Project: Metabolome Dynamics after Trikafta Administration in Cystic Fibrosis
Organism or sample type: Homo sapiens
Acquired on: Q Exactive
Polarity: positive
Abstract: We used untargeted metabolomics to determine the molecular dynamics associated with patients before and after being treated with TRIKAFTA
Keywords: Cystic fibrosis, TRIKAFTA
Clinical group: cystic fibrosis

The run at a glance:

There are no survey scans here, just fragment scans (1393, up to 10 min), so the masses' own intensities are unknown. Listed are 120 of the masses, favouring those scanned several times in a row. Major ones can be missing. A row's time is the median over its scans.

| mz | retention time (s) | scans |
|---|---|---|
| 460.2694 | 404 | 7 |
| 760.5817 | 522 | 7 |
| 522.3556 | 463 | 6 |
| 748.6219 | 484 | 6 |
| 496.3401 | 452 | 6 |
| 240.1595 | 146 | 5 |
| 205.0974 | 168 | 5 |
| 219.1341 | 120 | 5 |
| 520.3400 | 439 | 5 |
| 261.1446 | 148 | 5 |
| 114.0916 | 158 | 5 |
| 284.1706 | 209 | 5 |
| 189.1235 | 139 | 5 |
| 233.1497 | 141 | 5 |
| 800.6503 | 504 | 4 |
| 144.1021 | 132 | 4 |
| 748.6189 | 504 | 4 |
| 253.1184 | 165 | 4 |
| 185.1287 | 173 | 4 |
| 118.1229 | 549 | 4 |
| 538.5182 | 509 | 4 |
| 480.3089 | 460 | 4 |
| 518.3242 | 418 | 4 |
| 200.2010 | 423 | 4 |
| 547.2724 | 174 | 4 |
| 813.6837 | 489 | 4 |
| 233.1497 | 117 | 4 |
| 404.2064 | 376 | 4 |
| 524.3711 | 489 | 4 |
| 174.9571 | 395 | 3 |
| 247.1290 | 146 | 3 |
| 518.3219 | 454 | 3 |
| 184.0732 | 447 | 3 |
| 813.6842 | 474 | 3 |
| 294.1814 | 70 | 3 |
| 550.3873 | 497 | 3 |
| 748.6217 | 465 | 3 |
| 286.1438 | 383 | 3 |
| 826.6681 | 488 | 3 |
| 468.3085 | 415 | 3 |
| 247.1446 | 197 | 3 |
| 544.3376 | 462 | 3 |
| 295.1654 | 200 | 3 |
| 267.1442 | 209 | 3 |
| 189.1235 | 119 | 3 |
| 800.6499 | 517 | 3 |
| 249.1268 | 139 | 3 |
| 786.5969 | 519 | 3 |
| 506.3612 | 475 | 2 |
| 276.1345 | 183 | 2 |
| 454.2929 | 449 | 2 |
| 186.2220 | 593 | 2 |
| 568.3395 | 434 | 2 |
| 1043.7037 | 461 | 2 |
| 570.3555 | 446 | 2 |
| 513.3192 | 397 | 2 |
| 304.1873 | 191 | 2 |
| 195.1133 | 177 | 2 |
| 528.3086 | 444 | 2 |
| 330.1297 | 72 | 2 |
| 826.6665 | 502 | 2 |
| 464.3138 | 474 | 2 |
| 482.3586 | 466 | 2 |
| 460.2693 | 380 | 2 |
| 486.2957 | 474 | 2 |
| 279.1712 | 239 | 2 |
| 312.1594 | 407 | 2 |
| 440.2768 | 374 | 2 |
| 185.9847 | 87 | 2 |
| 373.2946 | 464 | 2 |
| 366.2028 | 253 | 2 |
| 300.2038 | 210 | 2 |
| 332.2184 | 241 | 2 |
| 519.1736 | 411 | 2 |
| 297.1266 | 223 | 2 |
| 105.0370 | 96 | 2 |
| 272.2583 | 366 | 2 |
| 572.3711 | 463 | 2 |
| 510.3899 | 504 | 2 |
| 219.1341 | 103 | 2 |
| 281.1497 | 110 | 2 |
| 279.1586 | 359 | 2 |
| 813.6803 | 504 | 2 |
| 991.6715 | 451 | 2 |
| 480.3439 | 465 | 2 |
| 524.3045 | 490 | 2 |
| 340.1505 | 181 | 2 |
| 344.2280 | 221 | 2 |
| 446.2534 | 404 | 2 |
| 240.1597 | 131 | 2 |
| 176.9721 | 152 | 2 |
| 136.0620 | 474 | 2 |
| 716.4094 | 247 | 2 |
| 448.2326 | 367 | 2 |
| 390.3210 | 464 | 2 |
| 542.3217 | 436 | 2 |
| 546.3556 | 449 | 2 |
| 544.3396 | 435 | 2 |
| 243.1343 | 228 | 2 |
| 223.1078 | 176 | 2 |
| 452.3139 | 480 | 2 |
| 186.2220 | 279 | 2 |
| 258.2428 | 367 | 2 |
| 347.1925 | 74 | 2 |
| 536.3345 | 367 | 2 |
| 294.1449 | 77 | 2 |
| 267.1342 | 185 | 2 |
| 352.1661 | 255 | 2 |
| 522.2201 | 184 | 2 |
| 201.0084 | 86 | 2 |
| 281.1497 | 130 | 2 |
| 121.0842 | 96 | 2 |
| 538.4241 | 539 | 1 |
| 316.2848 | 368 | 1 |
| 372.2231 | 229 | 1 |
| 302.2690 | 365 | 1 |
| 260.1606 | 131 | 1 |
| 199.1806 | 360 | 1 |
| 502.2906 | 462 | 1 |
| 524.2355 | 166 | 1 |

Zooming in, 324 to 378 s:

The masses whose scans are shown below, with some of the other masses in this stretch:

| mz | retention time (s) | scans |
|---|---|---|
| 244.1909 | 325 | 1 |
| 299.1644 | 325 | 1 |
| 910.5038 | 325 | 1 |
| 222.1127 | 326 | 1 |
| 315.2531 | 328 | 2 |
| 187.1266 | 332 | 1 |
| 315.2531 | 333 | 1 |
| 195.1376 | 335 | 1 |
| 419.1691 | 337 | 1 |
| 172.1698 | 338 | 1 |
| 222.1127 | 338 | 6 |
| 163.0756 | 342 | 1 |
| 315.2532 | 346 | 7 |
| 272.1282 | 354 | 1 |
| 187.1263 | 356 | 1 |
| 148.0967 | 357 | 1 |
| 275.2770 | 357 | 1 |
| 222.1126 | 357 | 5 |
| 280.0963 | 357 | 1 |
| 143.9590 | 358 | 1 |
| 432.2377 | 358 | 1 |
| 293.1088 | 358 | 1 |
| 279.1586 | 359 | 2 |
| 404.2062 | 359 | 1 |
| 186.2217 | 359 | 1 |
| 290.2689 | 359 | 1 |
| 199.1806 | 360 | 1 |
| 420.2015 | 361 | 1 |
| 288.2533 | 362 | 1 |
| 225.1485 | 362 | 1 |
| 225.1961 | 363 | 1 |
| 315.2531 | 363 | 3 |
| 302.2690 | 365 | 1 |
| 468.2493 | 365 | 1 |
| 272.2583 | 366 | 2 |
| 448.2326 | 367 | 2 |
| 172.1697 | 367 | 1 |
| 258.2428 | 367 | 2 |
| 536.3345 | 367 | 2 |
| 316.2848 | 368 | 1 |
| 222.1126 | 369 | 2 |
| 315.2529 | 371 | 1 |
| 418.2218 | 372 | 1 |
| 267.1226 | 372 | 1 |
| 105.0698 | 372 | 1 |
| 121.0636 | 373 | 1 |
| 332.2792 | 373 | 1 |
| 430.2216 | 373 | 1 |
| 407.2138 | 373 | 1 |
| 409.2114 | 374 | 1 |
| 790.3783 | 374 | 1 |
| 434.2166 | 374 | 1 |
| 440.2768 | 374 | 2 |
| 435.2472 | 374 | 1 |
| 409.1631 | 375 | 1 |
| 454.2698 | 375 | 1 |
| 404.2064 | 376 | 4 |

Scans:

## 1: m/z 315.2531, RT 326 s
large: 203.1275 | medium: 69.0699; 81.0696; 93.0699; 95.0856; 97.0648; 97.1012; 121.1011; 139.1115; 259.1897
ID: Level 2: Dibutyl sebacate | C18H34O4 | [M+H]+ | CCCCOC(=O)CCCCCCCCC(=O)OCCCC.
Peak assignments:
69.0699 = C5H9+
81.0696 = C6H9+
93.0699 = C7H9+
95.0856 = C7H11+
97.0648 = C6H9O+
97.1012 = C7H13+
121.1011 = C9H13+
139.1115 = C9H15O+
203.1275 = C10H19O4+
259.1897 = C14H27O4+

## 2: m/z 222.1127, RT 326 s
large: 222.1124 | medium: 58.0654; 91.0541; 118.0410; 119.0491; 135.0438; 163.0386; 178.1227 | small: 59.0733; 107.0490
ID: Composition C12H16NO3+; not identified further.
Peak assignments:
58.0654 = C3H8N+
91.0541 = C7H7+
107.0490 = C7H7O+
118.0410 = C8H6O+•
119.0491 = C8H7O+
135.0438 = C8H7O2+
163.0386 = C9H7O3+
178.1227 = C11H16NO+
222.1124 = C12H16NO3+ (precursor)

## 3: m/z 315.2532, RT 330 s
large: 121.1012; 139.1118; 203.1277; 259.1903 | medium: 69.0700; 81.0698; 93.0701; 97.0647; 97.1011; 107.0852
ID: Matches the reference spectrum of Dibutyl sebacate. Formula C18H34O4, ion [M+H]+, structure CCCCOC(=O)CCCCCCCCC(=O)OCCCC. Belongs to Fatty Acyls.
Peak assignments:
69.0700 = C5H9+
81.0698 = C6H9+
93.0701 = C7H9+
97.0647 = C6H9O+
97.1011 = C7H13+
107.0852 = C8H11+
121.1012 = C9H13+
139.1118 = C9H15O+
203.1277 = C10H19O4+
259.1903 = C14H27O4+

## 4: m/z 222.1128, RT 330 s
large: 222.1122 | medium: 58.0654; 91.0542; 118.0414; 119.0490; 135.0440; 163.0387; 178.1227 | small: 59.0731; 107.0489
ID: Composition C12H16NO3+; not identified further.
Peak assignments:
58.0654 = C3H8N+
91.0542 = C7H7+
107.0489 = C7H7O+
118.0414 = C8H6O+•
119.0490 = C8H7O+
135.0440 = C8H7O2+
163.0387 = C9H7O3+
178.1227 = C11H16NO+
222.1122 = C12H16NO3+ (precursor)

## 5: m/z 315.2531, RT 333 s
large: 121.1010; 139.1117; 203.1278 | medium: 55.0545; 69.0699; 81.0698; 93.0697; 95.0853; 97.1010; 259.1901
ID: Dibutyl sebacate, C18H34O4, [M+H]+, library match (level 2). SMILES CCCCOC(=O)CCCCCCCCC(=O)OCCCC. Class: Lipids and lipid-like molecules > Fatty Acyls.
Peak assignments:
55.0545 = C4H7+
69.0699 = C5H9+
81.0698 = C6H9+
93.0697 = C7H9+
95.0853 = C7H11+
97.1010 = C7H13+
121.1010 = C9H13+
139.1117 = C9H15O+
203.1278 = C10H19O4+
259.1901 = C14H27O4+

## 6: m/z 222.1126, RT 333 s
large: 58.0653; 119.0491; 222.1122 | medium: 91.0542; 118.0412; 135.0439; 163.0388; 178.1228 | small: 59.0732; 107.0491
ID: Composition C12H16NO3+; not identified further.
Peak assignments:
58.0653 = C3H8N+
91.0542 = C7H7+
107.0491 = C7H7O+
118.0412 = C8H6O+•
119.0491 = C8H7O+
135.0439 = C8H7O2+
163.0388 = C9H7O3+
178.1228 = C11H16NO+
222.1122 = C12H16NO3+ (precursor)

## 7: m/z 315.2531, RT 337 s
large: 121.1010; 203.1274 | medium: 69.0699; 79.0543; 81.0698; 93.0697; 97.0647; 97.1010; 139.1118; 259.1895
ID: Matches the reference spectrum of Dibutyl sebacate. Formula C18H34O4, ion [M+H]+, structure CCCCOC(=O)CCCCCCCCC(=O)OCCCC.
Peak assignments:
69.0699 = C5H9+
79.0543 = C6H7+
81.0698 = C6H9+
93.0697 = C7H9+
97.0647 = C6H9O+
97.1010 = C7H13+
121.1010 = C9H13+
139.1118 = C9H15O+
203.1274 = C10H19O4+
259.1895 = C14H27O4+

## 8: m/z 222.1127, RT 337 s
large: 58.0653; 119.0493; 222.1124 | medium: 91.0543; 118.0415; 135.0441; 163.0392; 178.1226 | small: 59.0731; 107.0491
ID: Composition C12H16NO3+; not identified further.
Peak assignments:
58.0653 = C3H8N+
91.0543 = C7H7+
107.0491 = C7H7O+
118.0415 = C8H6O+•
119.0493 = C8H7O+
135.0441 = C8H7O2+
163.0392 = C9H7O3+
178.1226 = C11H16NO+
222.1124 = C12H16NO3+ (precursor)

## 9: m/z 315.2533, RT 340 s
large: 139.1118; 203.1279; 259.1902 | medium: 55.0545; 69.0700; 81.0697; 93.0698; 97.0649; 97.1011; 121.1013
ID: Neutral formula C18H34O4 ([M+H]+); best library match Dibutyl sebacate, SMILES CCCCOC(=O)CCCCCCCCC(=O)OCCCC.
Peak assignments:
55.0545 = C4H7+
69.0700 = C5H9+
81.0697 = C6H9+
93.0698 = C7H9+
97.0649 = C6H9O+
97.1011 = C7H13+
121.1013 = C9H13+
139.1118 = C9H15O+
203.1279 = C10H19O4+
259.1902 = C14H27O4+

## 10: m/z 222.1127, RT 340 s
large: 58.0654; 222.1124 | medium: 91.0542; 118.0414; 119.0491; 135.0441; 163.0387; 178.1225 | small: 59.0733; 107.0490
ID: Composition C12H16NO3+; not identified further.
Peak assignments:
58.0654 = C3H8N+
91.0542 = C7H7+
107.0490 = C7H7O+
118.0414 = C8H6O+•
119.0491 = C8H7O+
135.0441 = C8H7O2+
163.0387 = C9H7O3+
178.1225 = C11H16NO+
222.1124 = C12H16NO3+ (precursor)

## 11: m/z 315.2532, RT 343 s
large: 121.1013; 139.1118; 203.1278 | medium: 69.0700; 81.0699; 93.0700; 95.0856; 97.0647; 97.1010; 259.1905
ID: [M+H]+, C18H34O4, CCCCOC(=O)CCCCCCCCC(=O)OCCCC, Dibutyl sebacate [level 2].
Peak assignments:
69.0700 = C5H9+
81.0699 = C6H9+
93.0700 = C7H9+
95.0856 = C7H11+
97.0647 = C6H9O+
97.1010 = C7H13+
121.1013 = C9H13+
139.1118 = C9H15O+
203.1278 = C10H19O4+
259.1905 = C14H27O4+

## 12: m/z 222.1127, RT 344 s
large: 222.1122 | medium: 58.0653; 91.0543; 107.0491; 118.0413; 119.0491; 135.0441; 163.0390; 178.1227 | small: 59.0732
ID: Composition C12H16NO3+; not identified further.
Peak assignments:
58.0653 = C3H8N+
91.0543 = C7H7+
107.0491 = C7H7O+
118.0413 = C8H6O+•
119.0491 = C8H7O+
135.0441 = C8H7O2+
163.0390 = C9H7O3+
178.1227 = C11H16NO+
222.1122 = C12H16NO3+ (precursor)

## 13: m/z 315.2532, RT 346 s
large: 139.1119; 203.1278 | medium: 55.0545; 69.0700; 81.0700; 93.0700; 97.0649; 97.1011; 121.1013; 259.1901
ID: Level 2: Dibutyl sebacate | C18H34O4 | [M+H]+ | O=C(CCCCCCCCC(=O)OCCCC)OCCCC. Belongs to Lipids and lipid-like molecules > Fatty Acyls.
Peak assignments:
55.0545 = C4H7+
69.0700 = C5H9+
81.0700 = C6H9+
93.0700 = C7H9+
97.0649 = C6H9O+
97.1011 = C7H13+
121.1013 = C9H13+
139.1119 = C9H15O+
203.1278 = C10H19O4+
259.1901 = C14H27O4+

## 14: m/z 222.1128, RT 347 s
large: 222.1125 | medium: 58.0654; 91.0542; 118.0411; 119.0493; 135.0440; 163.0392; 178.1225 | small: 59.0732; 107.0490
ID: Composition C12H16NO3+; not identified further.
Peak assignments:
58.0654 = C3H8N+
91.0542 = C7H7+
107.0490 = C7H7O+
118.0411 = C8H6O+•
119.0493 = C8H7O+
135.0440 = C8H7O2+
163.0392 = C9H7O3+
178.1225 = C11H16NO+
222.1125 = C12H16NO3+ (precursor)

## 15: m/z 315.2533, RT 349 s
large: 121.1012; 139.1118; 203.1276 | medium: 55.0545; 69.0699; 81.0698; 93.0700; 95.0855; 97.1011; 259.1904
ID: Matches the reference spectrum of Dibutyl sebacate. Formula C18H34O4, ion [M+H]+, structure CCCCOC(=O)CCCCCCCCC(=O)OCCCC. (Fatty Acyls).
Peak assignments:
55.0545 = C4H7+
69.0699 = C5H9+
81.0698 = C6H9+
93.0700 = C7H9+
95.0855 = C7H11+
97.1011 = C7H13+
121.1012 = C9H13+
139.1118 = C9H15O+
203.1276 = C10H19O4+
259.1904 = C14H27O4+

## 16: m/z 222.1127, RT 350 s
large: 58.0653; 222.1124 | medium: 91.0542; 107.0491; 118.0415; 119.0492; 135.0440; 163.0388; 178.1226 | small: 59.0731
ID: Composition C12H16NO3+; not identified further.
Peak assignments:
58.0653 = C3H8N+
91.0542 = C7H7+
107.0491 = C7H7O+
118.0415 = C8H6O+•
119.0492 = C8H7O+
135.0440 = C8H7O2+
163.0388 = C9H7O3+
178.1226 = C11H16NO+
222.1124 = C12H16NO3+ (precursor)

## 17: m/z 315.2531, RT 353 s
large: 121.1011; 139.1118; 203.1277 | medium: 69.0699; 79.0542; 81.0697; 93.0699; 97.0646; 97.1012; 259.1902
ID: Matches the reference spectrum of Dibutyl sebacate. Formula C18H34O4, ion [M+H]+, structure CCCCOC(=O)CCCCCCCCC(=O)OCCCC.
Peak assignments:
69.0699 = C5H9+
79.0542 = C6H7+
81.0697 = C6H9+
93.0699 = C7H9+
97.0646 = C6H9O+
97.1012 = C7H13+
121.1011 = C9H13+
139.1118 = C9H15O+
203.1277 = C10H19O4+
259.1902 = C14H27O4+

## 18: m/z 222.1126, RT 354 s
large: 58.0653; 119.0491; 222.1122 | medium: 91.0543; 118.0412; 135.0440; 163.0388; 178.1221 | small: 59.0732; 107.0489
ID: Composition C12H16NO3+; not identified further.
Peak assignments:
58.0653 = C3H8N+
91.0543 = C7H7+
107.0489 = C7H7O+
118.0412 = C8H6O+•
119.0491 = C8H7O+
135.0440 = C8H7O2+
163.0388 = C9H7O3+
178.1221 = C11H16NO+
222.1122 = C12H16NO3+ (precursor)

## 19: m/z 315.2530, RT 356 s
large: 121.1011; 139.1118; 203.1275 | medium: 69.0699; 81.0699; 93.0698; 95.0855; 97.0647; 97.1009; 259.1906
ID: Putatively Dibutyl sebacate (C18H34O4, [M+H]+): CCCCOC(=O)CCCCCCCCC(=O)OCCCC.
Peak assignments:
69.0699 = C5H9+
81.0699 = C6H9+
93.0698 = C7H9+
95.0855 = C7H11+
97.0647 = C6H9O+
97.1009 = C7H13+
121.1011 = C9H13+
139.1118 = C9H15O+
203.1275 = C10H19O4+
259.1906 = C14H27O4+

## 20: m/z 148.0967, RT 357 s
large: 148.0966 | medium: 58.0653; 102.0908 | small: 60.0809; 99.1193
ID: Composition C6H14NO3+; not identified further.
Peak assignments:
58.0653 = C3H8N+
60.0809 = C3H10N+
102.0908 = C5H12NO+
148.0966 = C6H14NO3+ (precursor)

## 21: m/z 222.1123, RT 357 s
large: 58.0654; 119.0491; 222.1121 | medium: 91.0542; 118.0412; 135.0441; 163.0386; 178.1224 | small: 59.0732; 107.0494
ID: Composition C12H16NO3+; not identified further.
Peak assignments:
58.0654 = C3H8N+
91.0542 = C7H7+
107.0494 = C7H7O+
118.0412 = C8H6O+•
119.0491 = C8H7O+
135.0441 = C8H7O2+
163.0386 = C9H7O3+
178.1224 = C11H16NO+
222.1121 = C12H16NO3+ (precursor)

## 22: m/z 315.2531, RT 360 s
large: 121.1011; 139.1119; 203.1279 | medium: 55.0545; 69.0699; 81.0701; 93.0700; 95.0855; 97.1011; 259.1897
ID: Neutral formula C18H34O4 ([M+H]+); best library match Dibutyl sebacate, SMILES CCCCOC(=O)CCCCCCCCC(=O)OCCCC.
Peak assignments:
55.0545 = C4H7+
69.0699 = C5H9+
81.0701 = C6H9+
93.0700 = C7H9+
95.0855 = C7H11+
97.1011 = C7H13+
121.1011 = C9H13+
139.1119 = C9H15O+
203.1279 = C10H19O4+
259.1897 = C14H27O4+

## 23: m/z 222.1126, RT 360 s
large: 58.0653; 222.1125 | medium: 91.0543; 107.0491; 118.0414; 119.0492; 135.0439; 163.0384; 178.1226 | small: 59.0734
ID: Composition C12H16NO3+; not identified further.
Peak assignments:
58.0653 = C3H8N+
91.0543 = C7H7+
107.0491 = C7H7O+
118.0414 = C8H6O+•
119.0492 = C8H7O+
135.0439 = C8H7O2+
163.0384 = C9H7O3+
178.1226 = C11H16NO+
222.1125 = C12H16NO3+ (precursor)

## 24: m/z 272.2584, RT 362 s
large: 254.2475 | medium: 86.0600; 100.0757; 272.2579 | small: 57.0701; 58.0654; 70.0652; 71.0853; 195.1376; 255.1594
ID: Composition C16H34NO2+; not identified further.
Peak assignments:
57.0701 = C4H9+
58.0654 = C3H8N+
70.0652 = C4H8N+
86.0600 = C4H8NO+
100.0757 = C5H10NO+
254.2475 = C16H32NO+
272.2579 = C16H34NO2+ (precursor)

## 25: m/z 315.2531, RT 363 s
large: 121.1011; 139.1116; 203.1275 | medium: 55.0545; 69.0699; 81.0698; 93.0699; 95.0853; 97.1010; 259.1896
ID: [M+H]+ of Dibutyl sebacate (C18H34O4); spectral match. O=C(CCCCCCCCC(=O)OCCCC)OCCCC.
Peak assignments:
55.0545 = C4H7+
69.0699 = C5H9+
81.0698 = C6H9+
93.0699 = C7H9+
95.0853 = C7H11+
97.1010 = C7H13+
121.1011 = C9H13+
139.1116 = C9H15O+
203.1275 = C10H19O4+
259.1896 = C14H27O4+

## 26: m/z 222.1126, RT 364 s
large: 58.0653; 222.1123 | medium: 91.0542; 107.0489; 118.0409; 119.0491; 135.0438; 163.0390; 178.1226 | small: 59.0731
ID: Composition C12H16NO3+; not identified further.
Peak assignments:
58.0653 = C3H8N+
91.0542 = C7H7+
107.0489 = C7H7O+
118.0409 = C8H6O+•
119.0491 = C8H7O+
135.0438 = C8H7O2+
163.0390 = C9H7O3+
178.1226 = C11H16NO+
222.1123 = C12H16NO3+ (precursor)

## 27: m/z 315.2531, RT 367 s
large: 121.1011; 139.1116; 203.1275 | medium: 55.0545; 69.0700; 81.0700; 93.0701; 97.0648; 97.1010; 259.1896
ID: [M+H]+ of Dibutyl sebacate (C18H34O4); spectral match. CCCCOC(=O)CCCCCCCCC(=O)OCCCC.
Peak assignments:
55.0545 = C4H7+
69.0700 = C5H9+
81.0700 = C6H9+
93.0701 = C7H9+
97.0648 = C6H9O+
97.1010 = C7H13+
121.1011 = C9H13+
139.1116 = C9H15O+
203.1275 = C10H19O4+
259.1896 = C14H27O4+

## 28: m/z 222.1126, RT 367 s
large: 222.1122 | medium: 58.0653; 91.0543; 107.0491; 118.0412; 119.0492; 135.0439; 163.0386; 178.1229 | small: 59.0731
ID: Composition C12H16NO3+; not identified further.
Peak assignments:
58.0653 = C3H8N+
91.0543 = C7H7+
107.0491 = C7H7O+
118.0412 = C8H6O+•
119.0492 = C8H7O+
135.0439 = C8H7O2+
163.0386 = C9H7O3+
178.1229 = C11H16NO+
222.1122 = C12H16NO3+ (precursor)

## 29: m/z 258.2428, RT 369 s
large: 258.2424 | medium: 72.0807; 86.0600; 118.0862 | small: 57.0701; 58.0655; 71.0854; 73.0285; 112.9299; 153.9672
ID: Composition C15H32NO2+; not identified further.
Structure candidates for C15H32NO2 [M]+, most likely first:
1-carboxyethyl-decyl-dimethylazanium, CCCCCCCCCC[N+](C)(C)C(C)C(=O)O (0.24)
[2-(decyloxy)-2-oxoethyl]trimethylazanium, CCCCCCCCCCOC(=O)C[N+](C)(C)C (0.05)
not listed (0.71)
Peak assignments:
57.0701 = C4H9+
58.0655 = C3H8N+
71.0854 = C5H11+
72.0807 = C4H10N+
73.0285 = C3H5O2+
86.0600 = C4H8NO+
118.0862 = C5H12NO2+
258.2424 = C15H32NO2+ (precursor)

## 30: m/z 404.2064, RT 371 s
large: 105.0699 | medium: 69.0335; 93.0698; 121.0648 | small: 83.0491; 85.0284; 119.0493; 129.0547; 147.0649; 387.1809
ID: Likely formula C22H26O6 ([M+NH4]+, ion C22H30NO6+).
Structure candidates for C22H26O6 [M+NH4]+, most likely first:
Cc1ccc(C2OC3COC(c4ccc(C)cc4)OC3C(C(O)CO)O2)cc1 (0.47)
Cc1ccc(C2OCC(C(O)C(O)C3COC(c4ccc(C)cc4)O3)O2)cc1 (0.09)
Cc1ccccc1C1OC2COC(c3ccccc3C)OC2C(C(O)CO)O1 (0.04)
Cc1ccc(C2OCC(C3OC(c4ccc(C)cc4)OC3C(O)CO)O2)cc1 (0.03)
not listed (0.37)
Peak assignments:
69.0335 = C4H5O+
83.0491 = C5H7O+
85.0284 = C4H5O2+
93.0698 = C7H9+
105.0699 = C8H9+
121.0648 = C8H9O+
129.0547 = C6H9O3+
147.0649 = C6H11O4+
387.1809 = C22H27O6+

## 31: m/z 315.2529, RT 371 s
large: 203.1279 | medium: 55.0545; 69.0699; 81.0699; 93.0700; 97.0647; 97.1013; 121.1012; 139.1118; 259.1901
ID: Putatively Dibutyl sebacate (C18H34O4, [M+H]+): CCCCOC(=O)CCCCCCCCC(=O)OCCCC. (Lipids and lipid-like molecules / Fatty Acyls).
Peak assignments:
55.0545 = C4H7+
69.0699 = C5H9+
81.0699 = C6H9+
93.0700 = C7H9+
97.0647 = C6H9O+
97.1013 = C7H13+
121.1012 = C9H13+
139.1118 = C9H15O+
203.1279 = C10H19O4+
259.1901 = C14H27O4+

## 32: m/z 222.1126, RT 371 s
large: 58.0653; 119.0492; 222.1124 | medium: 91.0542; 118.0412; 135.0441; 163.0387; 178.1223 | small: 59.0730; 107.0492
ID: Composition C12H16NO3+; not identified further.
Peak assignments:
58.0653 = C3H8N+
91.0542 = C7H7+
107.0492 = C7H7O+
118.0412 = C8H6O+•
119.0492 = C8H7O+
135.0441 = C8H7O2+
163.0387 = C9H7O3+
178.1223 = C11H16NO+
222.1124 = C12H16NO3+ (precursor)

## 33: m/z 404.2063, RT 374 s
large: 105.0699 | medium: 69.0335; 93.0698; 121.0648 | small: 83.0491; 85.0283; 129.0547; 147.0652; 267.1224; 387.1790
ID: Likely formula C22H26O6 ([M+NH4]+, ion C22H30NO6+).
Structure candidates for C22H26O6 [M+NH4]+, most likely first:
Cc1ccc(C2OC3COC(c4ccc(C)cc4)OC3C(C(O)CO)O2)cc1 (0.47)
Cc1ccc(C2OCC(C(O)C(O)C3COC(c4ccc(C)cc4)O3)O2)cc1 (0.09)
Cc1ccccc1C1OC2COC(c3ccccc3C)OC2C(C(O)CO)O1 (0.04)
Cc1ccc(C2OCC(C3OC(c4ccc(C)cc4)OC3C(O)CO)O2)cc1 (0.03)
not listed (0.37)
Peak assignments:
69.0335 = C4H5O+
83.0491 = C5H7O+
93.0698 = C7H9+
105.0699 = C8H9+
121.0648 = C8H9O+
129.0547 = C6H9O3+
147.0652 = C6H11O4+
267.1224 = C14H19O5+
387.1790 = C22H27O6+

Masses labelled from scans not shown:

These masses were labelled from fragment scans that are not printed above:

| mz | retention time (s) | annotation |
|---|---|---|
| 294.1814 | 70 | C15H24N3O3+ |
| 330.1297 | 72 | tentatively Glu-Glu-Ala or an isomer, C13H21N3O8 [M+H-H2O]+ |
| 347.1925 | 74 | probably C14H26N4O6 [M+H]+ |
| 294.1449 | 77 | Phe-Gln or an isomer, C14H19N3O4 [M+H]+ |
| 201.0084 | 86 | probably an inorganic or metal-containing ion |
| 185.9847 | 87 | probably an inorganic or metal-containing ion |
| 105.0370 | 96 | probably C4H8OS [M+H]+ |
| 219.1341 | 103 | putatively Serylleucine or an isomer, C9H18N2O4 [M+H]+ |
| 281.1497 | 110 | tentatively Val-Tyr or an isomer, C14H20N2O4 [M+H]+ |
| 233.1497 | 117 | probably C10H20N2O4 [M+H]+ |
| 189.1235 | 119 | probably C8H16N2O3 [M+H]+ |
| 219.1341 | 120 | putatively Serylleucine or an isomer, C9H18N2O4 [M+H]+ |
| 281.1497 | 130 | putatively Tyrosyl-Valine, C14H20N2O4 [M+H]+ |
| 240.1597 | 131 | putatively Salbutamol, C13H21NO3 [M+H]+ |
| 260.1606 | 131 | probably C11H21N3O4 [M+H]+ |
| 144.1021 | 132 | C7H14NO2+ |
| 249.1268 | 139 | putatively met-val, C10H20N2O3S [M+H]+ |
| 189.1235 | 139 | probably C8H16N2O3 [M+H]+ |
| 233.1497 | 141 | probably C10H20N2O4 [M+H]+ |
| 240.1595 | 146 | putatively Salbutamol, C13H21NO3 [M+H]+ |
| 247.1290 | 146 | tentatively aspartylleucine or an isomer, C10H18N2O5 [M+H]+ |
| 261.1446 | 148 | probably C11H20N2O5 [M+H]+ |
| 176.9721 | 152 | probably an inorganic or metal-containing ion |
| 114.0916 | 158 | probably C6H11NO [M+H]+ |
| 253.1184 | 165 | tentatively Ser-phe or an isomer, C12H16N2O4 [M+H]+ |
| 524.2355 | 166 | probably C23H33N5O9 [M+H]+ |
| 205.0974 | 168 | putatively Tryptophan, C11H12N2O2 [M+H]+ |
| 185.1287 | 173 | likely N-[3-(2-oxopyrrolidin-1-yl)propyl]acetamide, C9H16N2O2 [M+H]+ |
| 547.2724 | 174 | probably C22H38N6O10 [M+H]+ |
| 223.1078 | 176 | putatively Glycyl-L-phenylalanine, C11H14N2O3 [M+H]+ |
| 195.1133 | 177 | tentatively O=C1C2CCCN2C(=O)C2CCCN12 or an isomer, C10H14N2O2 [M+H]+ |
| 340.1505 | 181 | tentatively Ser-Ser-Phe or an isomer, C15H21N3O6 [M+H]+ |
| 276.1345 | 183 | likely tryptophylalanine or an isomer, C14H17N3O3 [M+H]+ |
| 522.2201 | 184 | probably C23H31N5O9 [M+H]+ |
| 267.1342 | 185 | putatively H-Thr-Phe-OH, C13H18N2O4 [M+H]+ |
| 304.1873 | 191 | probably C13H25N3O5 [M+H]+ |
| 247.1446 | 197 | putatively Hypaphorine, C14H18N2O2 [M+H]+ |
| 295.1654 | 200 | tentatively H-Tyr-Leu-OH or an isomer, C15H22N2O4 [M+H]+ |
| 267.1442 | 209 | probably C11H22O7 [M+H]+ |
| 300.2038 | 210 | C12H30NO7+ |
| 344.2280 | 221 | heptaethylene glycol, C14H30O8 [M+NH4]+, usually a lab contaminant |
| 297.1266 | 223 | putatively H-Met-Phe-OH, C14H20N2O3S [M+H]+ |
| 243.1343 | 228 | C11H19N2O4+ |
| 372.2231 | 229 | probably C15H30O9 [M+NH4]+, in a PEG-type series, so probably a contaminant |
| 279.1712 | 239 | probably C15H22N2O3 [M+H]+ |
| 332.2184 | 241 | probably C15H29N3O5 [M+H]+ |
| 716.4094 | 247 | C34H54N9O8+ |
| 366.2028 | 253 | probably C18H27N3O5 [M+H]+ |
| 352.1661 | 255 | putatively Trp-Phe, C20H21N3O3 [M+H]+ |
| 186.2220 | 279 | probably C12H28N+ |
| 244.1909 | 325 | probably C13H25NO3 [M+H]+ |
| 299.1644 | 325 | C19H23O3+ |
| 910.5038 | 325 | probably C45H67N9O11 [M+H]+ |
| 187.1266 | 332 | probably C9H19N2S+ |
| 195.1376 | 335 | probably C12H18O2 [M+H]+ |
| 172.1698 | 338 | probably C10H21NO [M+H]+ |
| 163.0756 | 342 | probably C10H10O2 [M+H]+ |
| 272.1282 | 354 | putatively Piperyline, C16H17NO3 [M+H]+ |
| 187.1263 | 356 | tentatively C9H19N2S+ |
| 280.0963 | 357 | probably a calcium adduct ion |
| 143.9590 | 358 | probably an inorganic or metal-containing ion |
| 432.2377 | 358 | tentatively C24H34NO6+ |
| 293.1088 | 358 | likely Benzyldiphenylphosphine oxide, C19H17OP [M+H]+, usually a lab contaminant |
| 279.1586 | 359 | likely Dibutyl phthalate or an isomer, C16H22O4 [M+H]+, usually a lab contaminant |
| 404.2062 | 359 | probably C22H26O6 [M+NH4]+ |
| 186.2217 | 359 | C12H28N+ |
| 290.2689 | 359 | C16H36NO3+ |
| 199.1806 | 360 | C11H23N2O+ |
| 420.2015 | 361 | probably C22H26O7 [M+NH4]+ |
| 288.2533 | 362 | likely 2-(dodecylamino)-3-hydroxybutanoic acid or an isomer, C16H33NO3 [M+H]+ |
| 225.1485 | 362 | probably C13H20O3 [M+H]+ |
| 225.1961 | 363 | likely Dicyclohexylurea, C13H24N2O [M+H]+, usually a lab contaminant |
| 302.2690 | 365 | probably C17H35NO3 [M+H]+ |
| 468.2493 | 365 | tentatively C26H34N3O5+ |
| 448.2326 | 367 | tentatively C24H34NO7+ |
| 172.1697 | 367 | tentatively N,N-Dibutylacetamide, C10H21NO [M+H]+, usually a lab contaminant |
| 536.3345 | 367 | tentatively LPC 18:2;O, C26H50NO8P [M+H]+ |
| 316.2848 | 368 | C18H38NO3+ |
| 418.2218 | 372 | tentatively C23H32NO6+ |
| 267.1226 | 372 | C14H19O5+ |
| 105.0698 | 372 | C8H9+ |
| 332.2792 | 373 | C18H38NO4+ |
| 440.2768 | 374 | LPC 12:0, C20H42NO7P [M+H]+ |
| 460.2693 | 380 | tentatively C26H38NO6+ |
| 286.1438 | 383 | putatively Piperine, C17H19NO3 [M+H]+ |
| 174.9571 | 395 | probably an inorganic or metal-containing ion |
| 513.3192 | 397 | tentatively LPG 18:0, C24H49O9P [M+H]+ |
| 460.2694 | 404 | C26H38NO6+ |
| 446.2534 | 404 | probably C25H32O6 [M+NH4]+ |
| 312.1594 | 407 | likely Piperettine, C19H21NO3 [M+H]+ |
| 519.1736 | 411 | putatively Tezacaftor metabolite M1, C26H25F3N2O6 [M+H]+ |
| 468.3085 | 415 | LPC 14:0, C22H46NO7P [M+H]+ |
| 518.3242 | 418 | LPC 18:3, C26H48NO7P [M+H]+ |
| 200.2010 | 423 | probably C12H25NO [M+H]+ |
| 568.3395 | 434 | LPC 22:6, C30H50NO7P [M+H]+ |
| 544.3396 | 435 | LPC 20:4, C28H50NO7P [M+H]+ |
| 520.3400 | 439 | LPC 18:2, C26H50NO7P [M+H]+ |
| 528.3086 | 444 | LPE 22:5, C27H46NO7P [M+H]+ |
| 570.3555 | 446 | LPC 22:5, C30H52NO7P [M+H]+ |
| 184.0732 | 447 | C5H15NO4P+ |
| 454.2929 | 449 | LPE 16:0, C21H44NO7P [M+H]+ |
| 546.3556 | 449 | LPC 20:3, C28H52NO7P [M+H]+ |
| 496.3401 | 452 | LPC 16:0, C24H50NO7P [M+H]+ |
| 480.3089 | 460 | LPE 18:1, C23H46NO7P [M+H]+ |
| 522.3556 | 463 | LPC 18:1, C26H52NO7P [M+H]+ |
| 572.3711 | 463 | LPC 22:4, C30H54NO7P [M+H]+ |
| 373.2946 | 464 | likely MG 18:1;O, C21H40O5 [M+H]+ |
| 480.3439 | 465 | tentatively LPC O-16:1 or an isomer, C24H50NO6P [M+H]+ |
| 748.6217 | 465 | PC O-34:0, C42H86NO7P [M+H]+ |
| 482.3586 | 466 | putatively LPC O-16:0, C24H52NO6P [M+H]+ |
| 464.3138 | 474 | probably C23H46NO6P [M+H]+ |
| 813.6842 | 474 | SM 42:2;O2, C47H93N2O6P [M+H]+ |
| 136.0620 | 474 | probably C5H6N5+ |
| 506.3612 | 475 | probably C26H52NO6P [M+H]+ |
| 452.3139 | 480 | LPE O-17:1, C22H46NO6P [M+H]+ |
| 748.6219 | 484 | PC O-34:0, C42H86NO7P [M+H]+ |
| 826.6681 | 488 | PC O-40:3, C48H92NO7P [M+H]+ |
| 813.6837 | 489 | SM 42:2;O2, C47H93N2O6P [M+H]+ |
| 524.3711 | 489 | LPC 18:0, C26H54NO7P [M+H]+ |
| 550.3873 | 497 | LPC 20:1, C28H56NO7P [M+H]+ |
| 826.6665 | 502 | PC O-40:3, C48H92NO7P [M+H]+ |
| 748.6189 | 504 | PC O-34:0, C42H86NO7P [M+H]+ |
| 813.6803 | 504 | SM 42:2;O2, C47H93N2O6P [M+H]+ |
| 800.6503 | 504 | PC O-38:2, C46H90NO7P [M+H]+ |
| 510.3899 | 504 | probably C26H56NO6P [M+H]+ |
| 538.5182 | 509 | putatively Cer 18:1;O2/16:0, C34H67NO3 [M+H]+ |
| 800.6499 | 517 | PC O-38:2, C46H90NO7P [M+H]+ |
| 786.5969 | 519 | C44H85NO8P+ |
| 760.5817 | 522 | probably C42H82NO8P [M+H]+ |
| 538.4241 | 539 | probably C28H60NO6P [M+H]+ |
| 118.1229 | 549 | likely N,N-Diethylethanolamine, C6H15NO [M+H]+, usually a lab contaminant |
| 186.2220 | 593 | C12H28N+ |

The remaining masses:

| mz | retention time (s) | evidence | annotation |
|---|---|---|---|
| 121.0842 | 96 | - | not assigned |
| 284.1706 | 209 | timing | probably [M+NH4]+ of the molecule that gives 267.1442 (C11H22O7) |
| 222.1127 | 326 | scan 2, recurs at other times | C12H16NO3+ (perhaps background, or a peak's tail) |
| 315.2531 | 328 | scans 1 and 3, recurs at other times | putatively Dibutyl sebacate, C18H34O4 [M+H]+, usually a lab contaminant (perhaps background, or a peak's tail) |
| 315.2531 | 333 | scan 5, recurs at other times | putatively Dibutyl sebacate, C18H34O4 [M+H]+, usually a lab contaminant (perhaps background, or a peak's tail) |
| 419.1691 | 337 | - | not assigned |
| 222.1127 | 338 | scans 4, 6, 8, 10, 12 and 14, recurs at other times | C12H16NO3+ (perhaps background, or a peak's tail) |
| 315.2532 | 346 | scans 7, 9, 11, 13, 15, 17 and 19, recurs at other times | putatively Dibutyl sebacate, C18H34O4 [M+H]+, usually a lab contaminant (perhaps background, or a peak's tail) |
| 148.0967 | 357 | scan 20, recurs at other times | C6H14NO3+ (perhaps background, or a peak's tail) |
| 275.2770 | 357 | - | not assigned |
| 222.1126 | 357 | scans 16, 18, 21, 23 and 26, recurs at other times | C12H16NO3+ (perhaps background, or a peak's tail) |
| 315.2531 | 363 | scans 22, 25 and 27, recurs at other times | putatively Dibutyl sebacate, C18H34O4 [M+H]+, usually a lab contaminant (perhaps background, or a peak's tail) |
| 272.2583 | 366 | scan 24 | C16H34NO2+ |
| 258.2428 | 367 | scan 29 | C15H32NO2+ |
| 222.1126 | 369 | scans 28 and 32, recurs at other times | C12H16NO3+ (perhaps background, or a peak's tail) |
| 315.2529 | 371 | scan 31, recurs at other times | putatively Dibutyl sebacate, C18H34O4 [M+H]+, usually a lab contaminant (perhaps background, or a peak's tail) |
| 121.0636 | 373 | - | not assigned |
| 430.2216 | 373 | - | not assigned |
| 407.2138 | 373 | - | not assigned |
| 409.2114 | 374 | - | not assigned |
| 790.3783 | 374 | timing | probably [2M+NH4]+ of the molecule that gives 404.2064 (C22H26O6) |
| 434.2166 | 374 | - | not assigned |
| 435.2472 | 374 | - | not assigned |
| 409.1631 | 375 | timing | probably [M+Na]+ of the molecule that gives 404.2064 (C22H26O6) |
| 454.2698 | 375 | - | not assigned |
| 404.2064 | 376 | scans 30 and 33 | probably C22H26O6 [M+NH4]+ |
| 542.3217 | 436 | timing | probably [M+Na]+ of the molecule that gives 520.3400 (LPC 18:2) |
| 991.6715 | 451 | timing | probably [2M+H]+ of the molecule that gives 496.3401 (LPC 16:0) |
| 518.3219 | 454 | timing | probably [M+Na]+ of the molecule that gives 496.3401 (LPC 16:0) |
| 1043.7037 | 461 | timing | probably [2M+H]+ of the molecule that gives 522.3556 (LPC 18:1) |
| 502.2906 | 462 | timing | probably [M+Na]+ of the molecule that gives 480.3089 (LPE 18:1) |
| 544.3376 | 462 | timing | probably [M+Na]+ of the molecule that gives 522.3556 (LPC 18:1) |
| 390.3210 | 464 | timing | probably [M+NH4]+ of the molecule that gives 373.2946 (likely MG 18:1;O) |
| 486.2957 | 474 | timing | probably [M+Na]+ of the molecule that gives 464.3138 (C23H46NO6P) |
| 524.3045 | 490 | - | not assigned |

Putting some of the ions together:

- At 209 s, 2 masses probably come from one molecule, C11H22O7: 267.1442 [M+H]+ and 284.1706 [M+NH4]+.
- At 376 s, 3 masses probably come from one molecule, C22H26O6: 404.2064 [M+NH4]+, 409.1631 [M+Na]+ and 790.3783 [2M+NH4]+.
- At 439 s, 2 masses probably come from one molecule, LPC 18:2 (C26H50NO7P): 520.3400 [M+H]+ and 542.3217 [M+Na]+.
- At 452 s, 3 masses probably come from one molecule, LPC 16:0 (C24H50NO7P): 496.3401 [M+H]+, 518.3219 [M+Na]+ and 991.6715 [2M+H]+.
- At 460 s, 2 masses probably come from one molecule, LPE 18:1 (C23H46NO7P): 480.3089 [M+H]+ and 502.2906 [M+Na]+.
- At 463 s, 3 masses probably come from one molecule, LPC 18:1 (C26H52NO7P): 522.3556 [M+H]+, 544.3376 [M+Na]+ and 1043.7037 [2M+H]+.
- At 464 s, 2 masses probably come from one molecule, likely MG 18:1;O (C21H40O5): 373.2946 [M+H]+ and 390.3210 [M+NH4]+.
- At 474 s, 2 masses probably come from one molecule, C23H46NO6P: 464.3138 [M+H]+ and 486.2957 [M+Na]+.